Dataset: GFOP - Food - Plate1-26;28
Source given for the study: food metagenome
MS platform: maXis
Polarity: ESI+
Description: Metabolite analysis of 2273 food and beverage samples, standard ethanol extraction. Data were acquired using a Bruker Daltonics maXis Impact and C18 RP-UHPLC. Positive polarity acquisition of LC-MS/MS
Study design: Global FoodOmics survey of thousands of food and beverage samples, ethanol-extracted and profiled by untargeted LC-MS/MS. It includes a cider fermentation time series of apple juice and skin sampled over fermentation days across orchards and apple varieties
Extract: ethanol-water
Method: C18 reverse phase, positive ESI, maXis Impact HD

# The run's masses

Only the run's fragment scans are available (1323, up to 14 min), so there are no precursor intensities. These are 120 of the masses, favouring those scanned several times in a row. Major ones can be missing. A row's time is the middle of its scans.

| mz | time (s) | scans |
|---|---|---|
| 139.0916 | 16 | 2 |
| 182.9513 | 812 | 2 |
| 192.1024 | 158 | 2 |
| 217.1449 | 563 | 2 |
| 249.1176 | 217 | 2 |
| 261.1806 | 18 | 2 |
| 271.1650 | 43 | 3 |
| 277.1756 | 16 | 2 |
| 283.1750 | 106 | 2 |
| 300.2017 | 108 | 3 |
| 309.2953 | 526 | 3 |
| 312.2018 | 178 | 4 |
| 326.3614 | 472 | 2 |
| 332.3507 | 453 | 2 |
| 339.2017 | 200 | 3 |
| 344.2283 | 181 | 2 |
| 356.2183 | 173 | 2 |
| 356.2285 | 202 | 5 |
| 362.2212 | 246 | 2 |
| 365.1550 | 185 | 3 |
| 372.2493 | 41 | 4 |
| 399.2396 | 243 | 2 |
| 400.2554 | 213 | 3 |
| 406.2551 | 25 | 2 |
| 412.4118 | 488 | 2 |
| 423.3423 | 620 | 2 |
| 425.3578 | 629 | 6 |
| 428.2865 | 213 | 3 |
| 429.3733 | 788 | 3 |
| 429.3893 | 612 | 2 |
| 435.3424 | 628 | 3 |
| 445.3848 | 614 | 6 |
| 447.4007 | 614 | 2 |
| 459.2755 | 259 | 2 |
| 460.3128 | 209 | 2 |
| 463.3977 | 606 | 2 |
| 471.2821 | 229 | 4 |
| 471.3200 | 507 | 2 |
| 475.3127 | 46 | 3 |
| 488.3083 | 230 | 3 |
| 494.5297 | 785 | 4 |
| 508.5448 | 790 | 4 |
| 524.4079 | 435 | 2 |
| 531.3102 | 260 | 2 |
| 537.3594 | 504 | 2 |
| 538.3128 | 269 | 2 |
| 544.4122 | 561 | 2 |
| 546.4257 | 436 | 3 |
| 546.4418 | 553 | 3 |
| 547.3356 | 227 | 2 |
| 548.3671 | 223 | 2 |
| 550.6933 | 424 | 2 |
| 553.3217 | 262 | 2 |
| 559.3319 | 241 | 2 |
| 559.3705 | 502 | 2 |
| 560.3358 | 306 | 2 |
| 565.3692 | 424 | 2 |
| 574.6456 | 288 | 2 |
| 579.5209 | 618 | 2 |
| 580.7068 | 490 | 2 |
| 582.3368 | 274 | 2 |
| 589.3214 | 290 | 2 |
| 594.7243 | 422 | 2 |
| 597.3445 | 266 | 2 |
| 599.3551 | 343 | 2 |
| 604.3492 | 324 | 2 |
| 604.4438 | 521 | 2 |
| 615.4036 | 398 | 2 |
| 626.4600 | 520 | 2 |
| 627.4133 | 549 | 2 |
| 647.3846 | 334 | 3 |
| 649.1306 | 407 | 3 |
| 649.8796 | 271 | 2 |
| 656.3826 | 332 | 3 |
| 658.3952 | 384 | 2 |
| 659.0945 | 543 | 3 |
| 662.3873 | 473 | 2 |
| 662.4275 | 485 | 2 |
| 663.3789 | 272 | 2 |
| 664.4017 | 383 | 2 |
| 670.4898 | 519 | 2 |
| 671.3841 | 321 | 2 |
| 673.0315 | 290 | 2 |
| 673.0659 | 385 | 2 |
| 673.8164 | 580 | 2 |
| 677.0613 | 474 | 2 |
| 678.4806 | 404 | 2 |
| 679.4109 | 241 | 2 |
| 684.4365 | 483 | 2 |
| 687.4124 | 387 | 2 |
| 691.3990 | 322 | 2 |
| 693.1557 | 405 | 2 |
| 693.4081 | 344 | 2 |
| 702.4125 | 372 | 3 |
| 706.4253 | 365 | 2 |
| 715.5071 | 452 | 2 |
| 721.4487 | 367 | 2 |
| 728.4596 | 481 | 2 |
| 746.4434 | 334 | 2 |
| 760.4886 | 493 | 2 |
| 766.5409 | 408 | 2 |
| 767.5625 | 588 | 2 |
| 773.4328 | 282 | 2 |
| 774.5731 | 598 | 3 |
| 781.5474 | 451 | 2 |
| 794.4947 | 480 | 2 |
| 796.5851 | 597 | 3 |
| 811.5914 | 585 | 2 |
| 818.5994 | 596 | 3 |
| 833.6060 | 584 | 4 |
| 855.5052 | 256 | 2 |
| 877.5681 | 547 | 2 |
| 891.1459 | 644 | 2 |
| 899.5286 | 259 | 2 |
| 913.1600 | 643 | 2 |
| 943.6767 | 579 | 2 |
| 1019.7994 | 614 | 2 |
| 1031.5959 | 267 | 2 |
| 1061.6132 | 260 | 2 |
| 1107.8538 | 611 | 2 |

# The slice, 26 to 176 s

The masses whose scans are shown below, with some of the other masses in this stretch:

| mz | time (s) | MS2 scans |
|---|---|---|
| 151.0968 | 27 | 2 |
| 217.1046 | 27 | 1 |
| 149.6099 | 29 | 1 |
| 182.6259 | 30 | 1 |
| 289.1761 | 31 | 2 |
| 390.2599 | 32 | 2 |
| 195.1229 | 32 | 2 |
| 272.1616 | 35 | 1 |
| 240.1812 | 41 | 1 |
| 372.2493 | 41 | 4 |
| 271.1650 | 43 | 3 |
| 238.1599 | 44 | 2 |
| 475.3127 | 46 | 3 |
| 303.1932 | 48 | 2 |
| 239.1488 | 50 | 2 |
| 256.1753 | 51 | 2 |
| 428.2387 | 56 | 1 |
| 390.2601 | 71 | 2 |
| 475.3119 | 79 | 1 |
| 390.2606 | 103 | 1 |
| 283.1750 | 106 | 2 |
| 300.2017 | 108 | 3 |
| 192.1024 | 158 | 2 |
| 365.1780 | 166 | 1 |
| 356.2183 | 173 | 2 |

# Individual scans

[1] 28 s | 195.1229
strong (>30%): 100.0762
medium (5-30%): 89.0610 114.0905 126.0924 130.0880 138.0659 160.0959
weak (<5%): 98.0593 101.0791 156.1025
Tentative composition C8H19O5+. Possibly formed in the source. Much of the strong signal is not assigned to this ion.

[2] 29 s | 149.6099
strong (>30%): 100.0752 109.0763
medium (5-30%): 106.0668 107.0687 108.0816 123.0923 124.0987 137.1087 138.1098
No formula scored well. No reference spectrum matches.

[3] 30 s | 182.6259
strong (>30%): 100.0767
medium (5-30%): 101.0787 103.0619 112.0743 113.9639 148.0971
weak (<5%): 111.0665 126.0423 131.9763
No formula scored well. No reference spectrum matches.

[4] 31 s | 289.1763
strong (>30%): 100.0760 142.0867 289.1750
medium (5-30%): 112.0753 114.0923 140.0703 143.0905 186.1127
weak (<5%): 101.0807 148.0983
Tentative composition C13H25N2O5+. Estimated probability 0.51.
Peak assignments:
289.1750 C13H25N2O5+ (precursor)
186.1127 C9H16NO3+
148.0983 C6H14NO3+
142.0867 C7H12NO2+
140.0703 C7H10NO2+
114.0923 C6H12NO+
112.0753 C6H10NO+
100.0760 C5H10NO+

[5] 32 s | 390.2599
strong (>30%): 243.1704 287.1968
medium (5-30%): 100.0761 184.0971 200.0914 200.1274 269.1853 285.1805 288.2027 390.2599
Ranked ion formulas (unconfirmed): C18H36N3O6+, score 0.17. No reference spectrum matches.

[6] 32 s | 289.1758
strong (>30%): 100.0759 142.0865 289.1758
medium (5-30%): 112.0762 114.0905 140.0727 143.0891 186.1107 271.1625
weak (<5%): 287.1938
Ranked ion formulas (unconfirmed): C13H25N2O5+, score 0.78. If right, neutral C13H24N2O5, [M+H]+. If C13H25N2O5+: assigned ions: 142.0865 C7H12NO2+, 112.0762 C6H10NO+, 100.0759 C5H10NO+. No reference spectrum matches.

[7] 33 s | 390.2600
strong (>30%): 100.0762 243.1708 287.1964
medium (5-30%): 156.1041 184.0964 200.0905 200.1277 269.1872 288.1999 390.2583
Ranked ion formulas (unconfirmed): C18H36N3O6+, score 0.21. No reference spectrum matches.

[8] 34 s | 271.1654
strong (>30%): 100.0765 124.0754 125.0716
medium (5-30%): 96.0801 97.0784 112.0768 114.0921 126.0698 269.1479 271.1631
Ranked ion formulas (unconfirmed): C13H23N2O4+, score 0.63. If right, neutral C13H22N2O4, [M+H]+. If C13H23N2O4+: assigned product ions: 125.0716 C6H9N2O+, 124.0754 C7H10NO+, 114.0921 C6H12NO+, 112.0768 C6H10NO+, 100.0765 C5H10NO+, 96.0801 C6H10N+. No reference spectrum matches.

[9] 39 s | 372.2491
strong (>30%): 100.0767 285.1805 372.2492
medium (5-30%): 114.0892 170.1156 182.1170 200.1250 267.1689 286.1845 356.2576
Small ions: 100.0767 C5H10NO+. Ranked ion formulas (unconfirmed): C18H34N3O5+, score 0.25. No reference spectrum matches.

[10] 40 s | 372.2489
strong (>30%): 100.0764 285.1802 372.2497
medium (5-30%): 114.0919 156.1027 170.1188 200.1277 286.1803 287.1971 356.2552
Ranked ion formulas (unconfirmed): C18H34N3O5+, score 0.55. If right, neutral C18H33N3O5, [M+H]+. If C18H34N3O5+: peaks explained: 287.1971 C14H27N2O4+, 285.1802 C14H25N2O4+, 200.1277 C10H18NO3+, 170.1188 C9H16NO2+, 156.1027 C8H14NO2+, 114.0919 C6H12NO+, 100.0764 C5H10NO+. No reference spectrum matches.

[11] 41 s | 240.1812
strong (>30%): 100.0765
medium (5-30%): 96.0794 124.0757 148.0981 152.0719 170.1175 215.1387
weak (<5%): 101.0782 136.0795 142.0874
No formula scored well. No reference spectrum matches.

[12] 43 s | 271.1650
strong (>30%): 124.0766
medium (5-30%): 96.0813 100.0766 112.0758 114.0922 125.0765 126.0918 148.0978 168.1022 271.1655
Ranked ion formulas (unconfirmed): C13H23N2O4+, score 0.61. If right, neutral C13H22N2O4, [M+H]+. If C13H23N2O4+: fragments: 168.1022 C9H14NO2+, 148.0978 C6H14NO3+, 126.0918 C7H12NO+, 124.0766 C7H10NO+, 114.0922 C6H12NO+, 112.0758 C6H10NO+, 100.0766 C5H10NO+, 96.0813 C6H10N+. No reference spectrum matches.

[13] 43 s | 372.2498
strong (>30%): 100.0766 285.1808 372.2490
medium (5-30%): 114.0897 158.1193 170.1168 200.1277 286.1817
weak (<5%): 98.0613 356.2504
Small ions: 100.0766 C5H10NO+. Ranked ion formulas (unconfirmed): C18H34N3O5+, score 0.21. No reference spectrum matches.

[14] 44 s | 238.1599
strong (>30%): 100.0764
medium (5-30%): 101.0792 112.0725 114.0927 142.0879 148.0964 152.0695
No formula scored well. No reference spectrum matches.

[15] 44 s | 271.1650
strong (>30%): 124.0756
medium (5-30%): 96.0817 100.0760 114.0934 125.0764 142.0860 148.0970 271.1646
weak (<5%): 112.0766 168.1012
Ranked ion formulas (unconfirmed): C13H23N2O4+, score 0.53. If right, neutral C13H22N2O4, [M+H]+. If C13H23N2O4+: peaks explained: 168.1012 C9H14NO2+, 148.0970 C6H14NO3+, 142.0860 C7H12NO2+, 124.0756 C7H10NO+, 112.0766 C6H10NO+, 100.0760 C5H10NO+, 96.0817 C6H10N+. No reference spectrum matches.

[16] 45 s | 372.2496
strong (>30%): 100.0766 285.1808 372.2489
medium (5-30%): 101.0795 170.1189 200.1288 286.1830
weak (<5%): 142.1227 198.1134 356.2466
Small ions: 170.1189 C9H16NO2+, 100.0766 C5H10NO+. Ranked ion formulas (unconfirmed): C18H34N3O5+, score 0.24. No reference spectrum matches.

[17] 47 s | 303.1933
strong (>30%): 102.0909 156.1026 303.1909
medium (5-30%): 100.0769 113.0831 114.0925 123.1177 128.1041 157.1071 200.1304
Small ions: 123.1177 C9H15+, 114.0925 C6H12NO+, 100.0769 C5H10NO+. Ranked ion formulas (unconfirmed): C14H27N2O5+, score 0.09. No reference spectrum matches.

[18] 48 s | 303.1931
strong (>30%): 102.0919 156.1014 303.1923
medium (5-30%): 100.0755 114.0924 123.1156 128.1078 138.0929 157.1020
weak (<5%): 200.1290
Small ions: 128.1078 C7H14NO+, 114.0924 C6H12NO+. Ranked ion formulas (unconfirmed): C14H27N2O5+, score 0.12. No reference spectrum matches.

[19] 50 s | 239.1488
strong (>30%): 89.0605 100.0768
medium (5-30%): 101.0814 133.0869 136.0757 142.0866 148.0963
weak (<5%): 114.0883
Composition C10H23O6+; not identified further. This ion alone may not settle the call. Much of the strong signal is not assigned to this ion.

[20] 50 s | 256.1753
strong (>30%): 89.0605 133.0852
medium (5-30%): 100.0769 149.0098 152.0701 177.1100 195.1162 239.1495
Tentative composition C10H26NO6+. This spectrum alone may not be enough to confirm it. Estimated probability 0.68.
Structure candidates for C10H22O6 [M+NH4]+, most likely first:
pentaethylene glycol, OCCOCCOCCOCCOCCO 37%
other 63%
Peak assignments:
239.1495 C10H23O6+ (loss of NH3)
89.0605 C4H9O2+

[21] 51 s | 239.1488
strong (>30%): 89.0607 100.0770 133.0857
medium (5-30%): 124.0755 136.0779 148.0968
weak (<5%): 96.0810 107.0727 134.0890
[M+H]+ of C10H22O6; best candidate, uncertain: pentaethylene glycol, OCCOCCOCCOCCOCCO. This ion alone may not settle the call. Estimated probability 0.53.
Peak assignments:
89.0607 C4H9O2+

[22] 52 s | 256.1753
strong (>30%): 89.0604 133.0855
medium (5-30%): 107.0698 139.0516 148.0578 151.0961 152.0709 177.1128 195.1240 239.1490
Elutes with scan 21, and together they fit one molecule, C10H22O6, as [M+H]+ there and [M+NH4]+ here. Likely pentaethylene glycol, OCCOCCOCCOCCOCCO (C10H22O6, [M+NH4]+). Estimated probability 0.87. Class: Organooxygen compounds.
Structure candidates for C10H22O6 [M+NH4]+, most likely first:
pentaethylene glycol, OCCOCCOCCOCCOCCO 87%
other 13%
Peak assignments:
239.1490 C10H23O6+ (loss of NH3)
195.1240 C8H19O5+ (*OCCOCCOCCOCCO)
151.0961 C6H15O4+ (*OCCOCCOCCO)
107.0698 C4H11O3+ (*OCCOCCO)
89.0604 C4H9O2+ (*CCOCCO)

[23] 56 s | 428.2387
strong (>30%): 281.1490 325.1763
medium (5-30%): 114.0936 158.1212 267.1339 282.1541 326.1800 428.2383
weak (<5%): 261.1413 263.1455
Ranked ion formulas (unconfirmed): C22H39NO3PS+, score 0.49. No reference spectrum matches.

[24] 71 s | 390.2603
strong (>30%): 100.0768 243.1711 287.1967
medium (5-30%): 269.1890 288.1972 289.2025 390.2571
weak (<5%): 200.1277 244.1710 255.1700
Small ions: 100.0768 C5H10NO+. Ranked ion formulas (unconfirmed): C18H36N3O6+, score 0.17. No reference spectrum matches.

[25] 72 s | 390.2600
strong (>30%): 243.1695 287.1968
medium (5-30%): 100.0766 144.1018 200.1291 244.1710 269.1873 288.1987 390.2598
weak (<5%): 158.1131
Ranked ion formulas (unconfirmed): C18H36N3O6+, score 0.62. If right, neutral C18H35N3O6, [M+H]+. If C18H36N3O6+: assigned ions: 287.1968 C14H27N2O4+, 269.1873 C14H25N2O3+, 243.1695 C12H23N2O3+, 200.1291 C10H18NO3+, 144.1018 C7H14NO2+, 100.0766 C5H10NO+. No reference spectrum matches.

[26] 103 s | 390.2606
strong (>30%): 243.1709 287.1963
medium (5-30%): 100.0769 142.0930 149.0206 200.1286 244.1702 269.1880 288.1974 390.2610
Ranked ion formulas (unconfirmed): C18H36N3O6+, score 0.62. If right, neutral C18H35N3O6, [M+H]+. If C18H36N3O6+: fragments: 287.1963 C14H27N2O4+, 269.1880 C14H25N2O3+, 244.1702 C16H22NO+, 243.1709 C12H23N2O3+, 200.1286 C10H18NO3+, 149.0206 C3H5N2O5+, 100.0769 C5H10NO+. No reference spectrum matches.

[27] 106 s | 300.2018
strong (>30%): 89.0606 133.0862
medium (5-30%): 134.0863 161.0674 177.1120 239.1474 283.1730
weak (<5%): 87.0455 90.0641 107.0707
[M+NH4]+ of C12H26O7: Hexaethylene glycol, OCCOCCOCCOCCOCCOCCO. Estimated probability 0.93. Class: Organooxygen compounds.
Structure candidates for C12H26O7 [M+NH4]+, most likely first:
Hexaethylene glycol, OCCOCCOCCOCCOCCOCCO 93%
other 7%
Peak assignments:
89.0606 C4H9O2+ (*CCOCCO)

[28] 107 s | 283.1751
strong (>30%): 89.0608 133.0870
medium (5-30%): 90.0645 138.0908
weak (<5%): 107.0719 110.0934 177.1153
Elutes with scan 27, and together they fit one molecule, C12H26O7, as [M+NH4]+ there and [M+H]+ here. Likely Hexaethylene glycol, OCCOCCOCCOCCOCCOCCO (C12H26O7, [M+H]+). Estimated probability 0.81. Class: Organooxygen compounds.
Structure candidates for C12H26O7 [M+H]+, most likely first:
Hexaethylene glycol, OCCOCCOCCOCCOCCOCCO 81%
other 19%
Peak assignments:
89.0608 C4H9O2+ (*CCOCCO)

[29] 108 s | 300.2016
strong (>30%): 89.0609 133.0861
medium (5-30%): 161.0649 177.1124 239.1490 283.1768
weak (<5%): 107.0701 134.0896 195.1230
[M+NH4]+ of C12H26O7: Hexaethylene glycol, OCCOCCOCCOCCOCCOCCO. Estimated probability 0.93. Class: Organooxygen compounds.
Structure candidates for C12H26O7 [M+NH4]+, most likely first:
Hexaethylene glycol, OCCOCCOCCOCCOCCOCCO 93%
other 7%
Peak assignments:
283.1768 C12H27O7+ (loss of NH3)
239.1490 C10H23O6+ (*OCCOCCOCCOCCOCCO)
89.0609 C4H9O2+ (*CCOCCO)

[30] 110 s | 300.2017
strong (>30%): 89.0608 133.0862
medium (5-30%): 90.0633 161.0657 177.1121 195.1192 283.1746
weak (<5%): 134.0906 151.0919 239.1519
[M+NH4]+ of C12H26O7: Hexaethylene glycol, OCCOCCOCCOCCOCCOCCO. Estimated probability 0.94. Class: Organooxygen compounds.
Structure candidates for C12H26O7 [M+NH4]+, most likely first:
Hexaethylene glycol, OCCOCCOCCOCCOCCOCCO 94%
other 6%
Peak assignments:
283.1746 C12H27O7+ (loss of NH3)
89.0608 C4H9O2+ (*CCOCCO)

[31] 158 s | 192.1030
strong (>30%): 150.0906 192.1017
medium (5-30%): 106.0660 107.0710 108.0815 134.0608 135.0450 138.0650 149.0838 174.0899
Tentative composition C11H14NO2+. A better scan would help confirm this. Estimated probability 0.63.
Peak assignments:
192.1017 C11H14NO2+ (precursor)
149.0838 C9H11NO+•
135.0450 C8H7O2+ (loss of C3H7N)
134.0608 C8H8NO+ (loss of C3H6O)
108.0815 C7H10N+ (loss of C4H4O2)
106.0660 C7H8N+ (loss of C4H6O2)

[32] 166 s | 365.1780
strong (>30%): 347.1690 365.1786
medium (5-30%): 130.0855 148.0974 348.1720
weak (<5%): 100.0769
Tentative composition C21H22FN4O+. Estimated probability 0.53.
Structure candidates for C21H21FN4O [M+H]+, most likely first:
Cc1ccc(C2C=C(c3ccc(F)cc3)Nc3nc(CCCO)nn32)cc1 42%
other 58%
Peak assignments:
365.1786 C21H22FN4O+ (precursor)
347.1690 C21H20FN4+ (loss of H2O)
100.0769 C5H10NO+

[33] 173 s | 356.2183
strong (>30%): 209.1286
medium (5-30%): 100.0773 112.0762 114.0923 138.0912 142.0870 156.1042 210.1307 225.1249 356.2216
Tentative composition C17H30N3O5+. Estimated probability 0.73.
Peak assignments:
356.2216 C17H30N3O5+ (precursor)
225.1249 C11H17N2O3+
209.1286 C11H17N2O2+
142.0870 C7H12NO2+
138.0912 C8H12NO+
114.0923 C6H12NO+
112.0762 C6H10NO+

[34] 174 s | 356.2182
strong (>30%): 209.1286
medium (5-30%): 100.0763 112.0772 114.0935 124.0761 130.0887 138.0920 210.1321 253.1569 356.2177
Tentative composition C17H30N3O5+. Estimated probability 0.73.
Peak assignments:
356.2177 C17H30N3O5+ (precursor)
253.1569 C13H21N2O3+
209.1286 C11H17N2O2+
138.0920 C8H12NO+
124.0761 C7H10NO+
100.0763 C5H10NO+

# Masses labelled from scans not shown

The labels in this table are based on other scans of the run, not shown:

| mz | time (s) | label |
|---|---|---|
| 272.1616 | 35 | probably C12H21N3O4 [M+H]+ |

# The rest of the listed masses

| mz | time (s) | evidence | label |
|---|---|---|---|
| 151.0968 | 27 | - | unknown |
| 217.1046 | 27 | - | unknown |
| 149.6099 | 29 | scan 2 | unknown |
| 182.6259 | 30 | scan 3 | unknown |
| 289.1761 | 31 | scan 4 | tentatively C13H25N2O5+ |
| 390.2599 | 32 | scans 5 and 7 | unknown |
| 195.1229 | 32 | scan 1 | tentatively C8H19O5+ (the spectrum may be mixed) |
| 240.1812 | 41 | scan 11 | unknown |
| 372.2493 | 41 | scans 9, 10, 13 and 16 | unknown |
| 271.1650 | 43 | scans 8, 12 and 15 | unknown |
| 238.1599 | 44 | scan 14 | unknown |
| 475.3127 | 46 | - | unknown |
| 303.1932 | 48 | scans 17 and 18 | unknown |
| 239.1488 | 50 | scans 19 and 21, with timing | probably [M+H]+ of the molecule that gives 256.1753 (likely pentaethylene glycol), usually a lab contaminant |
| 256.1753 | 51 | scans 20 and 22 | likely pentaethylene glycol, C10H22O6 [M+NH4]+, usually a lab contaminant |
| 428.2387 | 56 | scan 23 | unknown |
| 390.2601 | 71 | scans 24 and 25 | unknown |
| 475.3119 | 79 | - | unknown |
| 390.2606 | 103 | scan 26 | unknown |
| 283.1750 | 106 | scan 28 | likely Hexaethylene glycol, C12H26O7 [M+H]+, usually a lab contaminant |
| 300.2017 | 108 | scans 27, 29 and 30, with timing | probably [M+NH4]+ of the molecule that gives 283.1750 (likely Hexaethylene glycol), usually a lab contaminant |
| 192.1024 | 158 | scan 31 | tentatively C11H14NO2+ |
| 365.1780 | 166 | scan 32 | tentatively C21H22FN4O+ |
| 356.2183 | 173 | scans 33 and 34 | tentatively C17H30N3O5+ |

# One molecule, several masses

- At 51 s, 2 masses probably come from one molecule, likely pentaethylene glycol (C10H22O6), usually a lab contaminant: 256.1753 [M+NH4]+ and 239.1488 [M+H]+.
- At 106 s, 2 masses probably come from one molecule, likely Hexaethylene glycol (C12H26O7), usually a lab contaminant: 283.1750 [M+H]+ and 300.2017 [M+NH4]+.